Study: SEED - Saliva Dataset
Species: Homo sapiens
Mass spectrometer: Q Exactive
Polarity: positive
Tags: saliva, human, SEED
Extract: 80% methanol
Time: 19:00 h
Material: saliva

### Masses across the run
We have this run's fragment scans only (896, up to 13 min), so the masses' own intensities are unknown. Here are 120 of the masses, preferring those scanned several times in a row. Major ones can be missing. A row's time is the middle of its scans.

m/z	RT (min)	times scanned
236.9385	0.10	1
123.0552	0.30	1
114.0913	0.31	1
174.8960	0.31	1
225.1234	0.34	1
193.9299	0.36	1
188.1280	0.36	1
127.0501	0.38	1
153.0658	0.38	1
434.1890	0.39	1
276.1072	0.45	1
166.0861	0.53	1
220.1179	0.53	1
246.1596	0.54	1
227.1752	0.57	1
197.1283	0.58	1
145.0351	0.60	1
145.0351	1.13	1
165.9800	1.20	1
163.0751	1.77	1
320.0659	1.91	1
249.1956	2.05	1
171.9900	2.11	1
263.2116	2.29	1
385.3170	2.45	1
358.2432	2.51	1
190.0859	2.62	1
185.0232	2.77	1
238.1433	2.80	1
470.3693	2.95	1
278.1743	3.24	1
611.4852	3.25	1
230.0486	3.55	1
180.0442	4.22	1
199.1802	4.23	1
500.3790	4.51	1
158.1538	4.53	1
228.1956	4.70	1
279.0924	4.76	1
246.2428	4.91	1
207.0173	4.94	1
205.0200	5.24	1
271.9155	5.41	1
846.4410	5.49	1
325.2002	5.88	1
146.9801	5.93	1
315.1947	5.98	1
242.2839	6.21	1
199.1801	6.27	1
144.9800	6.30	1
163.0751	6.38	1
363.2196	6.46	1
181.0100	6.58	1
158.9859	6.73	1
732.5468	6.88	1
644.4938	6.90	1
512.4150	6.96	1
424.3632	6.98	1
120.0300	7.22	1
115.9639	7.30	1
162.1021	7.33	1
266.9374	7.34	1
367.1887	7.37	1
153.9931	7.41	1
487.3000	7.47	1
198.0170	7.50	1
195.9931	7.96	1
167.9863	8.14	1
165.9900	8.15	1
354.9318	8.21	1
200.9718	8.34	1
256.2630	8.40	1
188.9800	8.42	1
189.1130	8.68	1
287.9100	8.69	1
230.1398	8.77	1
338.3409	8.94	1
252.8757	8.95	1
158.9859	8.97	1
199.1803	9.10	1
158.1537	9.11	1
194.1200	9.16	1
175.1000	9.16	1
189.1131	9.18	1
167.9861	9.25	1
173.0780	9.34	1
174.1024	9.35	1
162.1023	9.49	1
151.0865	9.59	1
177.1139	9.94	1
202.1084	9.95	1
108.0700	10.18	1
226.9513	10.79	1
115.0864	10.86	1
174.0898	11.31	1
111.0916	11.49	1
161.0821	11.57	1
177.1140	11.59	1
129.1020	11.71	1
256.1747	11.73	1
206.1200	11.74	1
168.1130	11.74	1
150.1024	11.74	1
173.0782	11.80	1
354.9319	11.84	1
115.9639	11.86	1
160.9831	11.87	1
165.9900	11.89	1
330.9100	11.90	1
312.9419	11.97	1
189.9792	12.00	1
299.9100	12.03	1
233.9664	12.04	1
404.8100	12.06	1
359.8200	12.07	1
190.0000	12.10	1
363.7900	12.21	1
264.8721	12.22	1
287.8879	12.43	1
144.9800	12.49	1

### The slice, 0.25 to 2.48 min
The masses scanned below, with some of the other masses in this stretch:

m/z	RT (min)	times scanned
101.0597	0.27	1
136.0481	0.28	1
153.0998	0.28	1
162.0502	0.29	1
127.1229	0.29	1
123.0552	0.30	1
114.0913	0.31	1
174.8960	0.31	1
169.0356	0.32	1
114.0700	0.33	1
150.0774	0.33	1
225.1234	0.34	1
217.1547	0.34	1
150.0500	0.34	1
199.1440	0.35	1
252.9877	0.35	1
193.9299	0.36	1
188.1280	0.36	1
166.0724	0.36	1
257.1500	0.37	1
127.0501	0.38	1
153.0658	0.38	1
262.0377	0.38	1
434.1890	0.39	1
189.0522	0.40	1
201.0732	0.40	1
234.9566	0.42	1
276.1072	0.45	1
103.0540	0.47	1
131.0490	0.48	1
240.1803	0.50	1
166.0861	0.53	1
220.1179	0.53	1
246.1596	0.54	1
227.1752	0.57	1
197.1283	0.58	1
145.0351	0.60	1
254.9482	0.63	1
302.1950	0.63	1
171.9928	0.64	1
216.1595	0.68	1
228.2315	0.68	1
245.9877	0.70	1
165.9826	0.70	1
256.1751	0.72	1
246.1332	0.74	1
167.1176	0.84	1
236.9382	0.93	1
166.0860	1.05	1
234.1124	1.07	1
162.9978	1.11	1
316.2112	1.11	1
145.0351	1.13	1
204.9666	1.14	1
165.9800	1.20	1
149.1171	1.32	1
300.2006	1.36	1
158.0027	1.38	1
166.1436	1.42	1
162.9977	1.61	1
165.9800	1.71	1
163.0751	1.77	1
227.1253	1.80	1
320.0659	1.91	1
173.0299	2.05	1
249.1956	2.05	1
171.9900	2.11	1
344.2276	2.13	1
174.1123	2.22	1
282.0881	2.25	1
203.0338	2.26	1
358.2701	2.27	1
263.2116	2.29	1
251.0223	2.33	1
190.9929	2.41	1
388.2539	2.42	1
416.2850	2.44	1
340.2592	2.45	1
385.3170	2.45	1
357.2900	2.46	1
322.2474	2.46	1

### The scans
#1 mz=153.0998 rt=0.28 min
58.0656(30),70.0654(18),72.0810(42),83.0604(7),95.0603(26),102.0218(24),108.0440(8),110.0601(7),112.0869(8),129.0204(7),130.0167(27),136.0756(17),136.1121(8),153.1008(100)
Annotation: Composition C6H14N2NaO+; not identified further. This ion alone may not settle the call.

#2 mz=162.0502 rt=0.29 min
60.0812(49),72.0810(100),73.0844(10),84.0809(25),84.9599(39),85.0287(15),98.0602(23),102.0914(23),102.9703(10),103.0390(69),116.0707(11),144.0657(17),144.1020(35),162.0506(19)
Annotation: No formula scored well. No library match.

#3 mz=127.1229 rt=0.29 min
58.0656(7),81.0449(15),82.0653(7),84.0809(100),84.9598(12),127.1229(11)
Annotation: Composition C7H15N2+; not identified further. Estimated probability 0.99.
Peak assignments: 127.1229 C7H15N2+ precursor; 84.0809 C5H10N+ loss of C2H5N; 82.0653 C5H8N+ loss of C2H7N; 58.0656 C3H8N+ loss of C4H7N

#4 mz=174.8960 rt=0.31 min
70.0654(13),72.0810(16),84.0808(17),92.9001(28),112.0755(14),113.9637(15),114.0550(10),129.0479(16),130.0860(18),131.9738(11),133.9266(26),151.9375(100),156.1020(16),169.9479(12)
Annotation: No formula scored well. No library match.

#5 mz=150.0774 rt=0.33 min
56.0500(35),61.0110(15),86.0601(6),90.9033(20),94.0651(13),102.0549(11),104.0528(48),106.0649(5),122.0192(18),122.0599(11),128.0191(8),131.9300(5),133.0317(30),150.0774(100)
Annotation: Tentative composition C6H8N5+.

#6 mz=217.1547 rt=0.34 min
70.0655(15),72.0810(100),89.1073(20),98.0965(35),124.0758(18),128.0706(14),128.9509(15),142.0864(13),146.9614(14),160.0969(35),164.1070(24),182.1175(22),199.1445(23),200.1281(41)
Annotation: Likely formula C10H20N2O3 ([M+H]+, ion C10H21N2O3+). Estimated probability 0.96.
Peak assignments: 200.1281 C10H18NO3+ loss of NH3; 199.1445 C10H19N2O2+ loss of H2O; 182.1175 C10H16NO2+ loss of H2O + NH3; 164.1070 C10H14NO+ loss of 2 H2O + NH3; 160.0969 C7H14NO3+ loss of C3H7N; 142.0864 C7H12NO2+ loss of C3H9NO; 128.0706 C6H10NO2+ loss of C4H11NO; 124.0758 C7H10NO+; 98.0965 C6H12N+; 89.1073 C4H13N2+; 72.0810 C4H10N+; 70.0655 C4H8N+
Chance of each structure for C10H20N2O3 [M+H]+: CC(=O)CC(O)CC(=O)NCCCCN (in silico) 0.18; 5-(4-aminobutylamino)-3-methyl-5-oxopentanoic acid, CC(CC(=O)O)CC(=O)NCCCCN 0.05; none of these 0.77

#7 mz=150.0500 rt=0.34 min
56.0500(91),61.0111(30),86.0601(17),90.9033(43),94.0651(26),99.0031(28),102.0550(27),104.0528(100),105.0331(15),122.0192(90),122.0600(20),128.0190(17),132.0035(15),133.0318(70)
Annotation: Losses from the precursor: C2H4 to 122.0192. No formula scored well. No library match.

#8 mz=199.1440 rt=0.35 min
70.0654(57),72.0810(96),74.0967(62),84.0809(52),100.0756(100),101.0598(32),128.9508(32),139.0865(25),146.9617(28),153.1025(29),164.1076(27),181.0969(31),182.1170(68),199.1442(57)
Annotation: Appears at about the same time as scan 6, and together they fit one molecule, C10H20N2O3, as [M+H]+ there and [M+H-H2O]+ here. The ion is then C10H19N2O2+.
Peak assignments: 199.1442 C10H19N2O2+ precursor; 182.1170 C10H16NO2+ loss of NH3; 164.1076 C10H14NO+ loss of H2O + NH3; 153.1025 C8H13N2O+ loss of C2H6O; 139.0865 C7H11N2O+ loss of C3H8O; 101.0598 C5H9O2+ loss of C5H10N2; 100.0756 C5H10NO+ loss of C5H9NO; 84.0809 C5H10N+; 74.0967 C4H12N+; 72.0810 C4H10N+; 70.0654 C4H8N+

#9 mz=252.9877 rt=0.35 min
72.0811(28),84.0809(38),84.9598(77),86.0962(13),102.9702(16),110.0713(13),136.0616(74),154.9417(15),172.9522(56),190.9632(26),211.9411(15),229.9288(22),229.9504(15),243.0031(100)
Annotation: No formula scored well. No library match.

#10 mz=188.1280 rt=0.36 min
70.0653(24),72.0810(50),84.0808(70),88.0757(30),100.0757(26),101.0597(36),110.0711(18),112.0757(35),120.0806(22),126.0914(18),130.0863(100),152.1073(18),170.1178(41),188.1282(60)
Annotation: Likely formula C9H17NO3 ([M+H]+, ion C9H18NO3+). Estimated probability 0.88.
Peak assignments: 188.1282 C9H18NO3+ precursor; 170.1178 C9H16NO2+ loss of H2O; 152.1073 C9H14NO+ loss of 2 H2O; 130.0863 C6H12NO2+ loss of C3H6O; 126.0914 C7H12NO+ loss of C2H6O2; 120.0806 C8H10N+; 112.0757 C6H10NO+ loss of C3H8O2; 101.0597 C5H9O2+ loss of C4H9NO; 100.0757 C5H10NO+ loss of C4H8O2; 88.0757 C4H10NO+; 84.0808 C5H10N+; 72.0810 C4H10N+; 70.0653 C4H8N+

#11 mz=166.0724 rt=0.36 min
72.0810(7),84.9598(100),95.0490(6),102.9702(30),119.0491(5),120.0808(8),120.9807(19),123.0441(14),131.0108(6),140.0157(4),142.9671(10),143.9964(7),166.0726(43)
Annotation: Tentative composition C6H8N5O+. This spectrum alone may not be enough to confirm it. Some main peaks are unassigned, so the spectrum may be mixed.

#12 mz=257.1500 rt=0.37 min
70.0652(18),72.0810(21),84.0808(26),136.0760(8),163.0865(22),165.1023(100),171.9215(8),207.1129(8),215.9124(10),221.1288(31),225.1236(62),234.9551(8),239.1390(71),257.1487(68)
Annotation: Likely formula C12H20N2O4 ([M+H]+, ion C12H21N2O4+). Estimated probability 0.83.
Peak assignments: 257.1487 C12H21N2O4+ precursor; 239.1390 C12H19N2O3+ loss of H2O; 225.1236 C11H17N2O3+ loss of CH4O; 221.1288 C12H17N2O2+ loss of 2 H2O; 207.1129 C11H15N2O2+; 165.1023 C9H13N2O+ loss of C3H8O3; 163.0865 C9H11N2O+; 136.0760 C8H10NO+; 84.0808 C5H10N+; 72.0810 C4H10N+; 70.0652 C4H8N+

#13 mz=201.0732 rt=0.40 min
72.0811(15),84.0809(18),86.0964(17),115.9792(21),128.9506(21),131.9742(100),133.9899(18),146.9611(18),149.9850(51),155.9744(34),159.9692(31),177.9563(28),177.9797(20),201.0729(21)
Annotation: No formula scored well. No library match.

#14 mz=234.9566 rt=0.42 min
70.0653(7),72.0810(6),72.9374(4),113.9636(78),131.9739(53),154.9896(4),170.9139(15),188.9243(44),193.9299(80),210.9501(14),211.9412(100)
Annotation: Likely inorganic or metal-containing ion. Estimated probability 0.80.

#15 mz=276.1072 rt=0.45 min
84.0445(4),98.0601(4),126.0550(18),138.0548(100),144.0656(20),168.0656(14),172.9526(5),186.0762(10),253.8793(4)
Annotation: Composition C11H18NO7+; not identified further. Estimated probability 1.00.
Peak assignments: 186.0762 C8H12NO4+ loss of C3H6O3; 168.0656 C8H10NO3+; 144.0656 C6H10NO3+; 138.0548 C7H8NO2+; 126.0550 C6H8NO2+; 98.0601 C5H8NO+; 84.0445 C4H6NO+

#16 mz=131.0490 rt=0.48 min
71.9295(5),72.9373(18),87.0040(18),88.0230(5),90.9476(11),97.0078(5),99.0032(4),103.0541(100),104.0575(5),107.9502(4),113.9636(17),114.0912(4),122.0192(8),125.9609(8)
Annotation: Composition C9H7O+; not identified further. Estimated probability 0.92.
Peak assignments: 103.0541 C8H7+ loss of CO
Chance of each structure: Cinnamic acid, O=C(O)C=Cc1ccccc1 as [M+H-H2O]+ 0.22; Indenone, O=C1C=Cc2ccccc21 as [M+H]+ 0.04; none of these 0.74

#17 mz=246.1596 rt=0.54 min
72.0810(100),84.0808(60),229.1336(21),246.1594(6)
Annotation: Likely formula C14H19N3O ([M+H]+, ion C14H20N3O+). Estimated probability 0.92.
Peak assignments: 246.1594 C14H20N3O+ precursor; 229.1336 C14H17N2O+ loss of NH3; 84.0808 C5H10N+; 72.0810 C4H10N+

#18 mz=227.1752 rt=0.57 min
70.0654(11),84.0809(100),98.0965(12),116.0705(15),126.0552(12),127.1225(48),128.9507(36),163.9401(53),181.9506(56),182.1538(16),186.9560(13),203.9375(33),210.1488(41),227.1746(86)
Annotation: Composition C12H23N2O2+; not identified further. Estimated probability 0.99.
Peak assignments: 227.1746 C12H23N2O2+ precursor; 210.1488 C12H20NO2+ loss of NH3; 182.1538 C11H20NO+ loss of CH3NO; 127.1225 C7H15N2+; 126.0552 C6H8NO2+; 116.0705 C5H10NO2+; 98.0965 C6H12N+; 84.0809 C5H10N+; 70.0654 C4H8N+

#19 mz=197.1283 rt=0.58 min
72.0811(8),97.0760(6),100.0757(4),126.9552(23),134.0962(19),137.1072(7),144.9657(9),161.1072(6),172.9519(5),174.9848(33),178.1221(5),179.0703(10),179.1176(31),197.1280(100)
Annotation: Composition C10H17N2O2+; not identified further.

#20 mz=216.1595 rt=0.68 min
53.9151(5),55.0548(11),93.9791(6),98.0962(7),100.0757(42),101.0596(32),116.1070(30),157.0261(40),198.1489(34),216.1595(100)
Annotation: Likely formula C11H21NO3 ([M+H]+, ion C11H22NO3+). Estimated probability 0.97.
Peak assignments: 216.1595 C11H22NO3+ precursor; 198.1489 C11H20NO2+ loss of H2O; 116.1070 C6H14NO+; 101.0596 C5H9O2+; 100.0757 C5H10NO+; 98.0962 C6H12N+; 55.0548 C4H7+

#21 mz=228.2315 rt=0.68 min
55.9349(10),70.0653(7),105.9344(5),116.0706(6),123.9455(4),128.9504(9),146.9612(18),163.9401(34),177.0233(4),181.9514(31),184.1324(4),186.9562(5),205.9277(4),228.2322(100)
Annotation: Likely inorganic or metal-containing ion. Estimated probability 0.80.

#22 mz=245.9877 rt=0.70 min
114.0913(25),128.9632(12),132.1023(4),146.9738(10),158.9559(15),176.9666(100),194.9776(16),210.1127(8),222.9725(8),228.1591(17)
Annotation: Likely inorganic or metal-containing ion. Estimated probability 0.80.

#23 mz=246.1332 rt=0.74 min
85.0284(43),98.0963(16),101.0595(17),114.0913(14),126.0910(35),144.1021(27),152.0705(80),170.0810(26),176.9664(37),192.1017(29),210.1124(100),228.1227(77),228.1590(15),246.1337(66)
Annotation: Lipid: CAR 4:1;O (C11H19NO5, [M+H]+).
Peak assignments: 246.1337 C11H20NO5+ precursor; 228.1227 C11H18NO4+ loss of H2O; 210.1124 C11H16NO3+ loss of 2 H2O; 192.1017 C11H14NO2+ loss of 3 H2O; 170.0810 C8H12NO3+ loss of C3H8O2; 152.0705 C8H10NO2+; 144.1021 C7H14NO2+; 126.0910 C7H12NO+; 114.0913 C6H12NO+; 101.0595 C5H9O2+; 98.0963 C6H12N+; 85.0284 C4H5O2+

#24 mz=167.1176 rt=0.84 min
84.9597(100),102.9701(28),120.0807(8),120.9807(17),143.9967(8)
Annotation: Composition C9H15N2O+; not identified further. This scan alone may not settle the call. Some main peaks are unassigned, so the spectrum may be mixed.

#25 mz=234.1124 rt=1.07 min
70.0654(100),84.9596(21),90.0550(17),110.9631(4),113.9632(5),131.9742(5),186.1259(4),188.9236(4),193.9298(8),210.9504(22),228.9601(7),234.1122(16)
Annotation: Likely formula C13H15NO3 ([M+H]+, ion C13H16NO3+). Estimated probability 0.71.
Peak assignments: 234.1122 C13H16NO3+ precursor; 90.0550 C3H8NO2+; 70.0654 C4H8N+

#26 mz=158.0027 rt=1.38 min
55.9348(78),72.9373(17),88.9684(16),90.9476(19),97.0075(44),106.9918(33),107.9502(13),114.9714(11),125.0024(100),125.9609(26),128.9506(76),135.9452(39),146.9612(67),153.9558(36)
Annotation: Likely inorganic or metal-containing ion. Estimated probability 0.80.

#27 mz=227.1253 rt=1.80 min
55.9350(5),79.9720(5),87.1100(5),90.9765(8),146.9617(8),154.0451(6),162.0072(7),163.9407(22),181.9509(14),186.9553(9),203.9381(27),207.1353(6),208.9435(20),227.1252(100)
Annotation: Composition C10H20NaO4+; not identified further. This ion alone may not settle the call.

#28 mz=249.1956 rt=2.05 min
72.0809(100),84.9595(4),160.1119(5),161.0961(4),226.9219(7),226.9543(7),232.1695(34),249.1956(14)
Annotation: Likely formula C15H24N2O ([M+H]+, ion C15H25N2O+). Estimated probability 0.94.
Peak assignments: 249.1956 C15H25N2O+ precursor; 232.1695 C15H22NO+ loss of NH3; 161.0961 C11H13O+ loss of C4H12N2; 160.1119 C11H14N+ loss of C4H11NO; 72.0809 C4H10N+
Chance of each structure for C15H24N2O [M+H]+: NCCCCNC(=O)CCCCc1ccccc1 (in silico) 0.07; CC(C)c1ccc(CC(=O)NCCCCN)cc1 (in silico) 0.04; none of these 0.89

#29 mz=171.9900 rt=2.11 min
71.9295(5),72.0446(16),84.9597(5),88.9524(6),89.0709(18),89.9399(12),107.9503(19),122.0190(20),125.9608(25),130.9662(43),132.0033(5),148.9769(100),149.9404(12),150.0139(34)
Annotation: Likely iron adduct ion: FeC2H9N2O2Na+. Estimated probability 0.91.

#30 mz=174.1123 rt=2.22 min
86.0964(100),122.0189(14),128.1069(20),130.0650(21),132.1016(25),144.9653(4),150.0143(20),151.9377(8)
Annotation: Likely formula C8H15NO3 ([M+H]+, ion C8H16NO3+). Estimated probability 0.98.
Peak assignments: 132.1016 C6H14NO2+ loss of C2H2O; 128.1069 C7H14NO+ loss of CH2O2; 86.0964 C5H12N+ loss of C3H4O3
Chance of each structure for C8H15NO3 [M+H]+: N-acetyl-l-leucine, CC(=O)NC(CC(C)C)C(=O)O 0.19; N-Acetyl-allo-isoleucine, CCC(C)C(NC(C)=O)C(=O)O 0.12; N-acetyl-d-norleucine, CCCCC(NC(C)=O)C(=O)O 0.10; none of these 0.59

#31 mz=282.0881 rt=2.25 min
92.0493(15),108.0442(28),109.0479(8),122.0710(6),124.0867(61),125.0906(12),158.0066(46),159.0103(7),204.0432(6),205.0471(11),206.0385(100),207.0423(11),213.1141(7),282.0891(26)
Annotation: No formula scored well. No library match.

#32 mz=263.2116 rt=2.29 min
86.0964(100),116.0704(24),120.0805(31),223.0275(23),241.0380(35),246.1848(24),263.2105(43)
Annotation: Composition C16H27N2O+; not identified further. Estimated probability 0.98.
Peak assignments: 263.2105 C16H27N2O+ precursor; 246.1848 C16H24NO+ loss of NH3; 120.0805 C8H10N+; 86.0964 C5H12N+

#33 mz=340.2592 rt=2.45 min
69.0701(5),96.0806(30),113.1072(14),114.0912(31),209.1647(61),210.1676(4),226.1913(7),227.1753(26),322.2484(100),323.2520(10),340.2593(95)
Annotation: Composition C18H34N3O3+; not identified further. Estimated probability 0.99.
Peak assignments: 340.2593 C18H34N3O3+ precursor; 322.2484 C18H32N3O2+ loss of H2O; 227.1753 C12H23N2O2+; 226.1913 C12H24N3O+; 209.1647 C12H21N2O+; 114.0912 C6H12NO+; 113.1072 C6H13N2+; 96.0806 C6H10N+; 69.0701 C5H9+

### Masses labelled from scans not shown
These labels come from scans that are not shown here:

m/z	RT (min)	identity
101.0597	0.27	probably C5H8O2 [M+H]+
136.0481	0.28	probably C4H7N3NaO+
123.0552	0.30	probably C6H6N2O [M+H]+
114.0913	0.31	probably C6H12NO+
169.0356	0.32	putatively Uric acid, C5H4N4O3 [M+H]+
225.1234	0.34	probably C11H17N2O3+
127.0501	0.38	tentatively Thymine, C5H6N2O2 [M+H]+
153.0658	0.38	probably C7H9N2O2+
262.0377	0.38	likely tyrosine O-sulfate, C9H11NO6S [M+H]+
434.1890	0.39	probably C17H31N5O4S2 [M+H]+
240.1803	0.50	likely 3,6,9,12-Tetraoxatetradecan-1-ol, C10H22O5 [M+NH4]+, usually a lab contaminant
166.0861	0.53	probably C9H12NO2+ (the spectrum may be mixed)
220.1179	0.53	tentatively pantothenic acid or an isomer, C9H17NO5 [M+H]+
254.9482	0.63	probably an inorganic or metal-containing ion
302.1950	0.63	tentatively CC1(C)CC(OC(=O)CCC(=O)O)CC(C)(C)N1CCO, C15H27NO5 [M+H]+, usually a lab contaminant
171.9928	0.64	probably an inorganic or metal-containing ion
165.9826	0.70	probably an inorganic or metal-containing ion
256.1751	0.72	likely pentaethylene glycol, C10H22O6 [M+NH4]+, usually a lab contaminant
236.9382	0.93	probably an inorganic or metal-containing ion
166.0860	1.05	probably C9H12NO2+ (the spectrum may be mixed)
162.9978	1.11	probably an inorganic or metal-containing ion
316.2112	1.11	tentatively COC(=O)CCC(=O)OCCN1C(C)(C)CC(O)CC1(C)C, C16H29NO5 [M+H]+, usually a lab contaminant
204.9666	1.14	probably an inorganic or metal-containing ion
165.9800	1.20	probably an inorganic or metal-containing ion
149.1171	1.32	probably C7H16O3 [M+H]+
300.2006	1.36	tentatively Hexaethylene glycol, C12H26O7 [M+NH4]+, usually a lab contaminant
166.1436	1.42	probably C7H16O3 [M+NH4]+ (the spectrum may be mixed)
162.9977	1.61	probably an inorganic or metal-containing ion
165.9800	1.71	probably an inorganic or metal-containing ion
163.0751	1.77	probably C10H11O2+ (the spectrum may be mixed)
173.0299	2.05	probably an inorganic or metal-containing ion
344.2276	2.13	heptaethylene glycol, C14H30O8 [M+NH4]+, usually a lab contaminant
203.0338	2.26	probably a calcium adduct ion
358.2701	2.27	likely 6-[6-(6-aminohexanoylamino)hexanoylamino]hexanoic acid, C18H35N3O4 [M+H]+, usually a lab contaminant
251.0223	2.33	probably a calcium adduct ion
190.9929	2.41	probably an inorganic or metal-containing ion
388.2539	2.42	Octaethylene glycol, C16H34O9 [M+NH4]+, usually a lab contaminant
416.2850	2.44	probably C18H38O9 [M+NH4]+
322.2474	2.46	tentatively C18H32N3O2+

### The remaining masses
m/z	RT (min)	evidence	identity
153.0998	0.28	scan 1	probably C6H14N2NaO+
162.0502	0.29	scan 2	unlabelled
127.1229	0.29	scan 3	C7H15N2+
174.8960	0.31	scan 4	unlabelled
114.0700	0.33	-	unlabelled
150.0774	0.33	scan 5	tentatively C6H8N5+
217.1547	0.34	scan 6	probably C10H20N2O3 [M+H]+
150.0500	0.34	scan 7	unlabelled
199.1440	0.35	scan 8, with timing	probably [M+H-H2O]+ of the molecule that gives 217.1547 (C10H20N2O3)
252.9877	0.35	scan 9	unlabelled
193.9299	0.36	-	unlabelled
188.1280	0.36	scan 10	probably C9H17NO3 [M+H]+
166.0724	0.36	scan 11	tentatively C6H8N5O+ (the spectrum may be mixed)
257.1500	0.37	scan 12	probably C12H20N2O4 [M+H]+
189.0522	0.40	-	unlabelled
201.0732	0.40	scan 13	unlabelled
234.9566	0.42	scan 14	probably an inorganic or metal-containing ion
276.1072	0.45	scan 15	C11H18NO7+
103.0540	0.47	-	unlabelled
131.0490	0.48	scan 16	C9H7O+
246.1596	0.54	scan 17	probably C14H19N3O [M+H]+
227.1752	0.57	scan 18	C12H23N2O2+
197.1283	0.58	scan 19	probably C10H17N2O2+
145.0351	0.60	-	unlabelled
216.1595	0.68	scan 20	probably C11H21NO3 [M+H]+
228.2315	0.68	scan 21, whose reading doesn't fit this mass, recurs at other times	unlabelled (perhaps background, or a peak's tail)
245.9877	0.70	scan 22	probably an inorganic or metal-containing ion
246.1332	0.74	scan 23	CAR 4:1;O, C11H19NO5 [M+H]+
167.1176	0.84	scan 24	probably C9H15N2O+ (the spectrum may be mixed)
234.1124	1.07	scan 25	probably C13H15NO3 [M+H]+
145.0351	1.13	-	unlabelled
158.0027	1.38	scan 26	probably an inorganic or metal-containing ion
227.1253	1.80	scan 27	probably C10H20NaO4+
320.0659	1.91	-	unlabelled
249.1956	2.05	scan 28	probably C15H24N2O [M+H]+
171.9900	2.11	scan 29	probably an iron adduct ion
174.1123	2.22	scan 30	probably C8H15NO3 [M+H]+
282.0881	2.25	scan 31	unlabelled
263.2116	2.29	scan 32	C16H27N2O+
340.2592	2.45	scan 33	C18H34N3O3+
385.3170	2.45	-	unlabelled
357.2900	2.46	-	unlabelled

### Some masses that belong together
- At 0.34 min, 2 masses probably come from one molecule, C10H20N2O3: 217.1547 [M+H]+ and 199.1440 [M+H-H2O]+.